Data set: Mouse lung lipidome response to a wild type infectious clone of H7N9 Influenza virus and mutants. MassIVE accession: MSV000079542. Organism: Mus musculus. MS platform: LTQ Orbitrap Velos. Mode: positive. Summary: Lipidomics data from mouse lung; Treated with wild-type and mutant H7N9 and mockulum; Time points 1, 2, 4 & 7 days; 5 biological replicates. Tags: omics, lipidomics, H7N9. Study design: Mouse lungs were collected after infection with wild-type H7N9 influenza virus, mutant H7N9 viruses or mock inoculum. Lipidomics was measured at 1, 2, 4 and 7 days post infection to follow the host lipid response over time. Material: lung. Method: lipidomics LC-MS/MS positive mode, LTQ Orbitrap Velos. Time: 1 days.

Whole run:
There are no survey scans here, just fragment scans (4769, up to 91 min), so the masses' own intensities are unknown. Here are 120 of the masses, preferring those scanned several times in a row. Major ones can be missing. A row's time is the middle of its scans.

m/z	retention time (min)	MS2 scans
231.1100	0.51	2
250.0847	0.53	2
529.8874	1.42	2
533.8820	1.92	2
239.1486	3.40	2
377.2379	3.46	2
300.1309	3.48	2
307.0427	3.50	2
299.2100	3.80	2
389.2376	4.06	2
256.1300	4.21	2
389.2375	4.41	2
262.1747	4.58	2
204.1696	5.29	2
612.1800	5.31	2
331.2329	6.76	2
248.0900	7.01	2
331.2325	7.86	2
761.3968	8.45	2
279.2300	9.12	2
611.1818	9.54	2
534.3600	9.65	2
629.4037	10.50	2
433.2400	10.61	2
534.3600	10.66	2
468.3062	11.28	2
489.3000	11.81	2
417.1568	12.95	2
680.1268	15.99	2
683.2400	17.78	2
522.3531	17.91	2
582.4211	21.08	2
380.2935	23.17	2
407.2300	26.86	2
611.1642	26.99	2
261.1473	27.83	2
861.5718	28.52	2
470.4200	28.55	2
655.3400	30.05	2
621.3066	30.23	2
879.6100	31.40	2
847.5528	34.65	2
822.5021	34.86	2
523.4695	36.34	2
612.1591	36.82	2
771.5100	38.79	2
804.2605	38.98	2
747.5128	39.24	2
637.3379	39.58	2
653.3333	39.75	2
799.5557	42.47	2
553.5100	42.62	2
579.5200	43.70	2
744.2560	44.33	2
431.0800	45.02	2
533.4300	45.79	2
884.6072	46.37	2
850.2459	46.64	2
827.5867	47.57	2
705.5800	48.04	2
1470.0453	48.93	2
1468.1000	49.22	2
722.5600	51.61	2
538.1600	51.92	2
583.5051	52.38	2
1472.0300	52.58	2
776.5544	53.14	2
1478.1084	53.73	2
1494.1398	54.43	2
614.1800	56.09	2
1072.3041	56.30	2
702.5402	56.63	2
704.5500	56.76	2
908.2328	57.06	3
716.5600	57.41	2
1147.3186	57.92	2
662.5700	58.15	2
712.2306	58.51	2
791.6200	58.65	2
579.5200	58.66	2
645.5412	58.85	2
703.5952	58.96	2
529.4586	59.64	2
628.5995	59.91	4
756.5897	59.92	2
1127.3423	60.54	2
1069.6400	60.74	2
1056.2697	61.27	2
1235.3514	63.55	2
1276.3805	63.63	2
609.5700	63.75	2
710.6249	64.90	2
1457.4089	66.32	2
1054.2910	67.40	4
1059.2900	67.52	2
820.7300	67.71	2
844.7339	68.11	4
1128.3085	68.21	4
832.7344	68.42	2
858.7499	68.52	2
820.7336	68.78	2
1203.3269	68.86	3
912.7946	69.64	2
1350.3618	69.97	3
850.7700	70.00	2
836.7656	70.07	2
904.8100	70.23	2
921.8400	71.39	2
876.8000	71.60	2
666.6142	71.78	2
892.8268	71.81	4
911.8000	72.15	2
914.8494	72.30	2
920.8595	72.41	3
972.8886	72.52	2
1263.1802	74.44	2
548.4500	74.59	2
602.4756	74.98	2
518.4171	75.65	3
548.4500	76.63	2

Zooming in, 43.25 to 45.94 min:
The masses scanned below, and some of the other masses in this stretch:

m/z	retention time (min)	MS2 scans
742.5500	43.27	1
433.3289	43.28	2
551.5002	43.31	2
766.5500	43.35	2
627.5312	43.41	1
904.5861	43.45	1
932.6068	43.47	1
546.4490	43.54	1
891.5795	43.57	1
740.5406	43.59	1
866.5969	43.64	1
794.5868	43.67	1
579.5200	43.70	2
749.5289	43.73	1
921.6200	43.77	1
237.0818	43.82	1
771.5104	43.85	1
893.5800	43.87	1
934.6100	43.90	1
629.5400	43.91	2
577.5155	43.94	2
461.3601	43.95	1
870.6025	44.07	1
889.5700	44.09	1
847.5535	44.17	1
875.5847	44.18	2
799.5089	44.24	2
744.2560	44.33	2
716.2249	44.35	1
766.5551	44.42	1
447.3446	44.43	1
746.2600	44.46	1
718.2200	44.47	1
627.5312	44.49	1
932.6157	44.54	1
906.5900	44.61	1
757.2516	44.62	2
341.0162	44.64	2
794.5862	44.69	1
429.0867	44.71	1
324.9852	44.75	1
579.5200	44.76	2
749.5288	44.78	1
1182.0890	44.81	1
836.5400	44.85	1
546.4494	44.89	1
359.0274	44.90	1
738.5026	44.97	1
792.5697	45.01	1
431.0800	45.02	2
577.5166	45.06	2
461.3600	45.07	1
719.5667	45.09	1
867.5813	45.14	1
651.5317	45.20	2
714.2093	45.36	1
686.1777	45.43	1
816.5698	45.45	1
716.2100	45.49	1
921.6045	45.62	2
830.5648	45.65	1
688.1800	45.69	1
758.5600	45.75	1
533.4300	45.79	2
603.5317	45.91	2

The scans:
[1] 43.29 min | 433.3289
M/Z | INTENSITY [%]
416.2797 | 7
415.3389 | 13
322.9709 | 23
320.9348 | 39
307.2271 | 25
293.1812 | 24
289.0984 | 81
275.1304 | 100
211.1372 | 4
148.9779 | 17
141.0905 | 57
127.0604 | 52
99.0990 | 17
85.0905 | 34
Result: Best ion formula, uncertain: C27H45O4+. Some main peaks are unassigned, so the spectrum may be mixed.

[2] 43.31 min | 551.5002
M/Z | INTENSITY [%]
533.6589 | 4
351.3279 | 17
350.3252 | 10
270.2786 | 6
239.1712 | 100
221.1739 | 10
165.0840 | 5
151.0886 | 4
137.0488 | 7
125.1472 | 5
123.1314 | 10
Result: The ion is C35H67O4+. A better scan would help confirm this.

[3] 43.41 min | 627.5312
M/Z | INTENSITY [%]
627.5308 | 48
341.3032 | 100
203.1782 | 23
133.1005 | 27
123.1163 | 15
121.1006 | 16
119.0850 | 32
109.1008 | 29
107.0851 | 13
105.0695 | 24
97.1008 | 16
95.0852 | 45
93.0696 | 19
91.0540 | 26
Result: Best ion formula, uncertain: C41H71O4+.
Peak assignments:
627.5308 = C41H71O4+ (precursor)
341.3032 = C21H41O3+
203.1782 = C15H23+
133.1005 = C10H13+
123.1163 = C9H15+
121.1006 = C9H13+
119.0850 = C9H11+
109.1008 = C8H13+
107.0851 = C8H11+
105.0695 = C8H9+
97.1008 = C7H13+
95.0852 = C7H11+
93.0696 = C7H9+
91.0540 = C7H7+

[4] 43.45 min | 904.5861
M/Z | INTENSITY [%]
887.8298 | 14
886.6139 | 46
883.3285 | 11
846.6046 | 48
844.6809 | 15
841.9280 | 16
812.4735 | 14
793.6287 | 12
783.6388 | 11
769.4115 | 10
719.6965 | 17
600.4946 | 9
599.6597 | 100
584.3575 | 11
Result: Best ion formula, uncertain: C47H87NO13P+.

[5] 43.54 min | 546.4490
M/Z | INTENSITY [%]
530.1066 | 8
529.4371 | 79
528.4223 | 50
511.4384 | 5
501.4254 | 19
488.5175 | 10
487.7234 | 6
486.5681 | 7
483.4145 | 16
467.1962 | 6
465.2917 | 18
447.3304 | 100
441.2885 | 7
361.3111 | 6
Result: Best ion formula, uncertain: C34H60NO4+. A better scan would help confirm this.

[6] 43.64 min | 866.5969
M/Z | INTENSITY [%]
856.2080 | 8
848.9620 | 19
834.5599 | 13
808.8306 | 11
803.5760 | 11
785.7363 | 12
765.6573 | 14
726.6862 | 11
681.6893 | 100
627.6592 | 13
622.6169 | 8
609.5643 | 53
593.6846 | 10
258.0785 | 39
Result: Best ion formula, uncertain: C47H85N3O9P+. Another ion of the same compound would help confirm this. Some main peaks are unassigned, so the spectrum may be mixed.

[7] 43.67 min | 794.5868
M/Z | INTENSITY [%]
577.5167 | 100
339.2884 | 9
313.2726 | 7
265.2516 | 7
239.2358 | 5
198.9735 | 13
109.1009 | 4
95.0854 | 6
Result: Best ion formula, uncertain: C42H85NO10P+.
Peak assignments:
577.5167 = C37H69O4+
339.2884 = C21H39O3+
313.2726 = C19H37O3+
265.2516 = C18H33O+
239.2358 = C16H31O+
95.0854 = C7H11+

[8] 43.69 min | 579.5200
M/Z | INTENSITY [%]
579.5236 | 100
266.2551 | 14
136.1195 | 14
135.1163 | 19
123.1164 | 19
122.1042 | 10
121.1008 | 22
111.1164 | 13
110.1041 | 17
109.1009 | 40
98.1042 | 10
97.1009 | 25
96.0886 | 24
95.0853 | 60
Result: By mass alone: 135.1163 C10H15+, 123.1164 C9H15+, 121.1008 C9H13+, 111.1164 C8H15+, 109.1009 C8H13+, 97.1009 C7H13+, 95.0853 C7H11+.

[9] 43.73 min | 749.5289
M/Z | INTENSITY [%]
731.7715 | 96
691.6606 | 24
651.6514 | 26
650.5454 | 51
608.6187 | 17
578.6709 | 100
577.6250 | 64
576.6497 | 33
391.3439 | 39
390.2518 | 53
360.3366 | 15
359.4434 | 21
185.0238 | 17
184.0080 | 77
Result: Best ion formula, uncertain: C40H78O10P+. A better scan would help confirm this. Some main peaks are unassigned, so the spectrum may be mixed.

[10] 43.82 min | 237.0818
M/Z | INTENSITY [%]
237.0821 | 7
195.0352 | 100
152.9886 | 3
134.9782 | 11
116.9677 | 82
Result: Likely inorganic or metal-containing ion. Confidence 0.93.

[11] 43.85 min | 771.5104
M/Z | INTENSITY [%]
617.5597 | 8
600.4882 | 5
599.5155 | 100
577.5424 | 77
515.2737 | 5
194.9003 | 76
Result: Best ion formula, uncertain: C40H77NaO10P+.
Peak assignments:
599.5155 = C36H72O4P+
515.2737 = C24H45NaO8P+

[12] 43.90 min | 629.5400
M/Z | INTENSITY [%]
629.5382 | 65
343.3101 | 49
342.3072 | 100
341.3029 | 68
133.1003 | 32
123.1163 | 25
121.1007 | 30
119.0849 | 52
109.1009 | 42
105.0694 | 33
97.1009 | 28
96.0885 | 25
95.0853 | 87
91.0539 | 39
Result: By mass alone: 133.1003 C10H13+, 123.1163 C9H15+, 121.1007 C9H13+, 119.0849 C9H11+, 109.1009 C8H13+, 105.0694 C8H9+, 97.1009 C7H13+, 95.0853 C7H11+, 91.0539 C7H7+. Often a marker: 91.0539 (benzyl or tropylium); isomers are possible.

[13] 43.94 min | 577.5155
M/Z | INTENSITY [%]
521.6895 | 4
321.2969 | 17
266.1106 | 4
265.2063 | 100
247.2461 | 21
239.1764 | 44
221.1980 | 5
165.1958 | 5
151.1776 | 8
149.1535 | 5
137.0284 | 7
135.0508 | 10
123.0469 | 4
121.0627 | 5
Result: The ion is C37H69O4+. A better scan would help confirm this. Some main peaks are unassigned, so the spectrum may be mixed.

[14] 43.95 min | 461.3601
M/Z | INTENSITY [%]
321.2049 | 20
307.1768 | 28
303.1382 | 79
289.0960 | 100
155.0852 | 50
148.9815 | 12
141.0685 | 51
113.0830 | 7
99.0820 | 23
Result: The ion is C29H49O4+. A better scan would help confirm this. Some main peaks are unassigned, so the spectrum may be mixed.

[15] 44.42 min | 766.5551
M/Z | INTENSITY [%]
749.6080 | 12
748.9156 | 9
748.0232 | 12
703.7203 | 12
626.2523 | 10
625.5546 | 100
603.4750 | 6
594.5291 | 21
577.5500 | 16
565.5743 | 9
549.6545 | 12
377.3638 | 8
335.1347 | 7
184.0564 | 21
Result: Best ion formula, uncertain: C40H81NO10P+. Confidence 0.69.

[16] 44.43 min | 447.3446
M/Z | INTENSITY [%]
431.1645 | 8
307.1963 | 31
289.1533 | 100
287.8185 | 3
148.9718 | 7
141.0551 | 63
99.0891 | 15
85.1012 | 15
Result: Best ion formula, uncertain: C28H47O4+. Some main peaks are unassigned, so the spectrum may be mixed.

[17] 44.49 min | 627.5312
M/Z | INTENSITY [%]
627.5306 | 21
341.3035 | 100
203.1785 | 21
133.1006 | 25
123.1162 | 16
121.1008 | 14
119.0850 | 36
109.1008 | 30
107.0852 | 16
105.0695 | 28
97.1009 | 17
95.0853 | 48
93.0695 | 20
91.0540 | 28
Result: Best ion formula, uncertain: C41H71O4+.
Peak assignments:
627.5306 = C41H71O4+ (precursor)
341.3035 = C21H41O3+
203.1785 = C15H23+
133.1006 = C10H13+
123.1162 = C9H15+
121.1008 = C9H13+
119.0850 = C9H11+
109.1008 = C8H13+
107.0852 = C8H11+
105.0695 = C8H9+
97.1009 = C7H13+
95.0853 = C7H11+
93.0695 = C7H9+
91.0540 = C7H7+

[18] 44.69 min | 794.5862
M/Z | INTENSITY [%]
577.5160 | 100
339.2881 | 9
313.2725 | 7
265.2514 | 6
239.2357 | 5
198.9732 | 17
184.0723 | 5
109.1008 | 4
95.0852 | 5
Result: Best ion formula, uncertain: C42H85NO10P+.
Peak assignments:
577.5160 = C37H69O4+
339.2881 = C21H39O3+
313.2725 = C19H37O3+
265.2514 = C18H33O+
239.2357 = C16H31O+
184.0723 = C5H15NO4P+
95.0852 = C7H11+

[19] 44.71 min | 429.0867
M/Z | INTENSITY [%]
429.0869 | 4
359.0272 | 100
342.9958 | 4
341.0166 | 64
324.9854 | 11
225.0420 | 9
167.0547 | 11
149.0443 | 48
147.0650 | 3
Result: Likely siloxane background ion. Confidence 0.95.

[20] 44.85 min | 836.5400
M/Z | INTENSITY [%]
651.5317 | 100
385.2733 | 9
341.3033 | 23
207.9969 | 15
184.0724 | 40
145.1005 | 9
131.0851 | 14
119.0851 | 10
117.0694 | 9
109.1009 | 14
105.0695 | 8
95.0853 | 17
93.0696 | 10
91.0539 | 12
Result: Fragments are those of a phosphatidylserine. Mass fits PS 40:6, C46H78NO10P, as [M+H]+.
Peak assignments:
385.2733 = C25H37O3+
341.3033 = C21H41O3+
145.1005 = C11H13+
131.0851 = C10H11+
119.0851 = C9H11+
117.0694 = C9H9+
109.1009 = C8H13+
105.0695 = C8H9+
95.0853 = C7H11+
93.0696 = C7H9+
91.0539 = C7H7+

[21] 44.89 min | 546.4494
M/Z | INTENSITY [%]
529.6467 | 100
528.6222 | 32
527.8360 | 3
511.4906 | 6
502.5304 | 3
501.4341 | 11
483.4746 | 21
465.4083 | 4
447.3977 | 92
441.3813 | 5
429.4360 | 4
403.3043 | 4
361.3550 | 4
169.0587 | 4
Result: Best ion formula, uncertain: C34H60NO4+. A better scan would help confirm this. Some main peaks are unassigned, so the spectrum may be mixed.

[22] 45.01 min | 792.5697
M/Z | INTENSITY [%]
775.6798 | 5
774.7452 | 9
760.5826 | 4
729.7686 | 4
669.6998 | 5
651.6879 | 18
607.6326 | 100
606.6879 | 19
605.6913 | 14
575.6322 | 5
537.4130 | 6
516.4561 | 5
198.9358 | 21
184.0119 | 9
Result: Best ion formula, uncertain: C42H83NO10P+. Some main peaks are unassigned, so the spectrum may be mixed.

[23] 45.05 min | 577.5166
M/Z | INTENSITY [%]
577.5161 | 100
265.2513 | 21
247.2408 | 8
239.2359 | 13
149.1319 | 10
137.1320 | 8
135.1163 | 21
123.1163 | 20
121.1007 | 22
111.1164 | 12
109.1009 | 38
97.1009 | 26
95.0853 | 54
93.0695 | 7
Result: The ion is C37H69O4+. Confidence 1.00. Class: Glycerolipids.
Peak assignments:
577.5161 = C37H69O4+ (precursor)
265.2513 = C18H33O+
247.2408 = C18H31+
239.2359 = C16H31O+
149.1319 = C11H17+
137.1320 = C10H17+
135.1163 = C10H15+
123.1163 = C9H15+
121.1007 = C9H13+
111.1164 = C8H15+
109.1009 = C8H13+
97.1009 = C7H13+
95.0853 = C7H11+
93.0695 = C7H9+

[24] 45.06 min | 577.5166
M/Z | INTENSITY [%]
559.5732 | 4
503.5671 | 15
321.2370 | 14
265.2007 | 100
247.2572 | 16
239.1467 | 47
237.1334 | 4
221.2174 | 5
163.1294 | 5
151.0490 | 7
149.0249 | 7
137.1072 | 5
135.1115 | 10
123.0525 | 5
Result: The ion is C37H69O4+. A better scan would help confirm this. Some main peaks are unassigned, so the spectrum may be mixed.

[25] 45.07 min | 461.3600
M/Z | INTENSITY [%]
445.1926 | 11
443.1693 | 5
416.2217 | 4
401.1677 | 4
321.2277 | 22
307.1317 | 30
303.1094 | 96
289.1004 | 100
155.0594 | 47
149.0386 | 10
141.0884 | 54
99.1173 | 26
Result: Best ion formula, uncertain: C29H49O4+. Another ion of the same compound would help confirm this. Some main peaks are unassigned, so the spectrum may be mixed.

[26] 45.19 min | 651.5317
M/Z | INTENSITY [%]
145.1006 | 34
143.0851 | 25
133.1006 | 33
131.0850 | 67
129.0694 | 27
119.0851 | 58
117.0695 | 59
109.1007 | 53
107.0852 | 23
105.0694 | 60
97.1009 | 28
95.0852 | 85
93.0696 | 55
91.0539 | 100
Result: Ion C43H71O4+, likely [M+H-H2O]+ of C43H72O5; structure open. Confidence 0.94. Class: Glycerolipids.
Peak assignments:
145.1006 = C11H13+
143.0851 = C11H11+
133.1006 = C10H13+
131.0850 = C10H11+
129.0694 = C10H9+
119.0851 = C9H11+
117.0695 = C9H9+
109.1007 = C8H13+
107.0852 = C8H11+
105.0694 = C8H9+
97.1009 = C7H13+
95.0852 = C7H11+
93.0696 = C7H9+
91.0539 = C7H7+

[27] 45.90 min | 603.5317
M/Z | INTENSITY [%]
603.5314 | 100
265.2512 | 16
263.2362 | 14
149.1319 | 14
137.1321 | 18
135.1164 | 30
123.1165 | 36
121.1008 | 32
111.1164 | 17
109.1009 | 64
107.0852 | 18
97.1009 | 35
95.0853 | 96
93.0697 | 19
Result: Ion C39H71O4+, likely [M+H-H2O]+ of C39H72O5; structure open. Confidence 0.92. Class: Glycerolipids.
Peak assignments:
603.5314 = C39H71O4+ (precursor)
265.2512 = C18H33O+
263.2362 = C18H31O+
149.1319 = C11H17+
137.1321 = C10H17+
135.1164 = C10H15+
123.1165 = C9H15+
121.1008 = C9H13+
111.1164 = C8H15+
109.1009 = C8H13+
107.0852 = C8H11+
97.1009 = C7H13+
95.0853 = C7H11+
93.0697 = C7H9+

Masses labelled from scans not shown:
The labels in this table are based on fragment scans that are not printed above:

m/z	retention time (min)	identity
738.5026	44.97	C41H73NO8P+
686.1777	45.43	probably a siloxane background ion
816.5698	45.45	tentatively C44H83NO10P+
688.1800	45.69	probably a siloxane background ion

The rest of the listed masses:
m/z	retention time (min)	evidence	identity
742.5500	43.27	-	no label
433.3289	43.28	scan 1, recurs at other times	tentatively C27H45O4+ (the spectrum may be mixed) (perhaps background, or a peak's tail)
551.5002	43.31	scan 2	probably C35H67O4+
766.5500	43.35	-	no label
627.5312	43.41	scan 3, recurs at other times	tentatively C41H71O4+ (perhaps background, or a peak's tail)
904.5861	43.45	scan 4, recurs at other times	tentatively C47H87NO13P+ (perhaps background, or a peak's tail)
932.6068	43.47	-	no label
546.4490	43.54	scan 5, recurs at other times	tentatively C34H60NO4+ (perhaps background, or a peak's tail)
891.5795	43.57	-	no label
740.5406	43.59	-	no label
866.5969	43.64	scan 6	tentatively C47H85N3O9P+ (the spectrum may be mixed)
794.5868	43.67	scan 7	tentatively C42H85NO10P+
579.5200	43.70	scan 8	no label
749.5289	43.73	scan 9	tentatively C40H78O10P+ (the spectrum may be mixed)
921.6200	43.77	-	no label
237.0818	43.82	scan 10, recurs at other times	probably an inorganic or metal-containing ion (perhaps background, or a peak's tail)
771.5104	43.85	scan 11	tentatively C40H77NaO10P+
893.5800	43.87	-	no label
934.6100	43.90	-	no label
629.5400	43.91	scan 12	no label
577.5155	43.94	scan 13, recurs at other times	probably C37H69O4+ (the spectrum may be mixed) (perhaps background, or a peak's tail)
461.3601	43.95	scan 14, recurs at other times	probably C29H49O4+ (the spectrum may be mixed) (perhaps background, or a peak's tail)
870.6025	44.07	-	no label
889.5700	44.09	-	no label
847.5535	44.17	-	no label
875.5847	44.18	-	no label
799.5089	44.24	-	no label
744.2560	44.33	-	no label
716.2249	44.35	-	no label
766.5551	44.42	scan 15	tentatively C40H81NO10P+
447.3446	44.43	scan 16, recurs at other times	tentatively C28H47O4+ (the spectrum may be mixed) (perhaps background, or a peak's tail)
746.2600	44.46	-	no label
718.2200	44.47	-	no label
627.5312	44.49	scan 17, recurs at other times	tentatively C41H71O4+ (perhaps background, or a peak's tail)
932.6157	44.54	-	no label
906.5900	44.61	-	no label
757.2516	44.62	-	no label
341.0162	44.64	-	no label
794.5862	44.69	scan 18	tentatively C42H85NO10P+
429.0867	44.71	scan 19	probably a siloxane background ion
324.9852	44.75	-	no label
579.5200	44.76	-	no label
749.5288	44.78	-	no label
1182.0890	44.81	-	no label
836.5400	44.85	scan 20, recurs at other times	PS 40:6, C46H78NO10P [M+H]+ (perhaps background, or a peak's tail)
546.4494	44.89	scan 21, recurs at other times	tentatively C34H60NO4+ (the spectrum may be mixed) (perhaps background, or a peak's tail)
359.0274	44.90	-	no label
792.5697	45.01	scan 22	tentatively C42H83NO10P+ (the spectrum may be mixed)
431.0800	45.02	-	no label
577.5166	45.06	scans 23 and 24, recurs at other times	C37H69O4+ (perhaps background, or a peak's tail)
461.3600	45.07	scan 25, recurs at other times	tentatively C29H49O4+ (the spectrum may be mixed) (perhaps background, or a peak's tail)
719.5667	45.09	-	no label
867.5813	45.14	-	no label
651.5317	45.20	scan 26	probably C43H72O5 [M+H-H2O]+
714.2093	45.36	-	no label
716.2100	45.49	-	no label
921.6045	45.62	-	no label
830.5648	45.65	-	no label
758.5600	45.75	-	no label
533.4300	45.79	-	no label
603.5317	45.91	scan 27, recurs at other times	probably C39H72O5 [M+H-H2O]+ (perhaps background, or a peak's tail)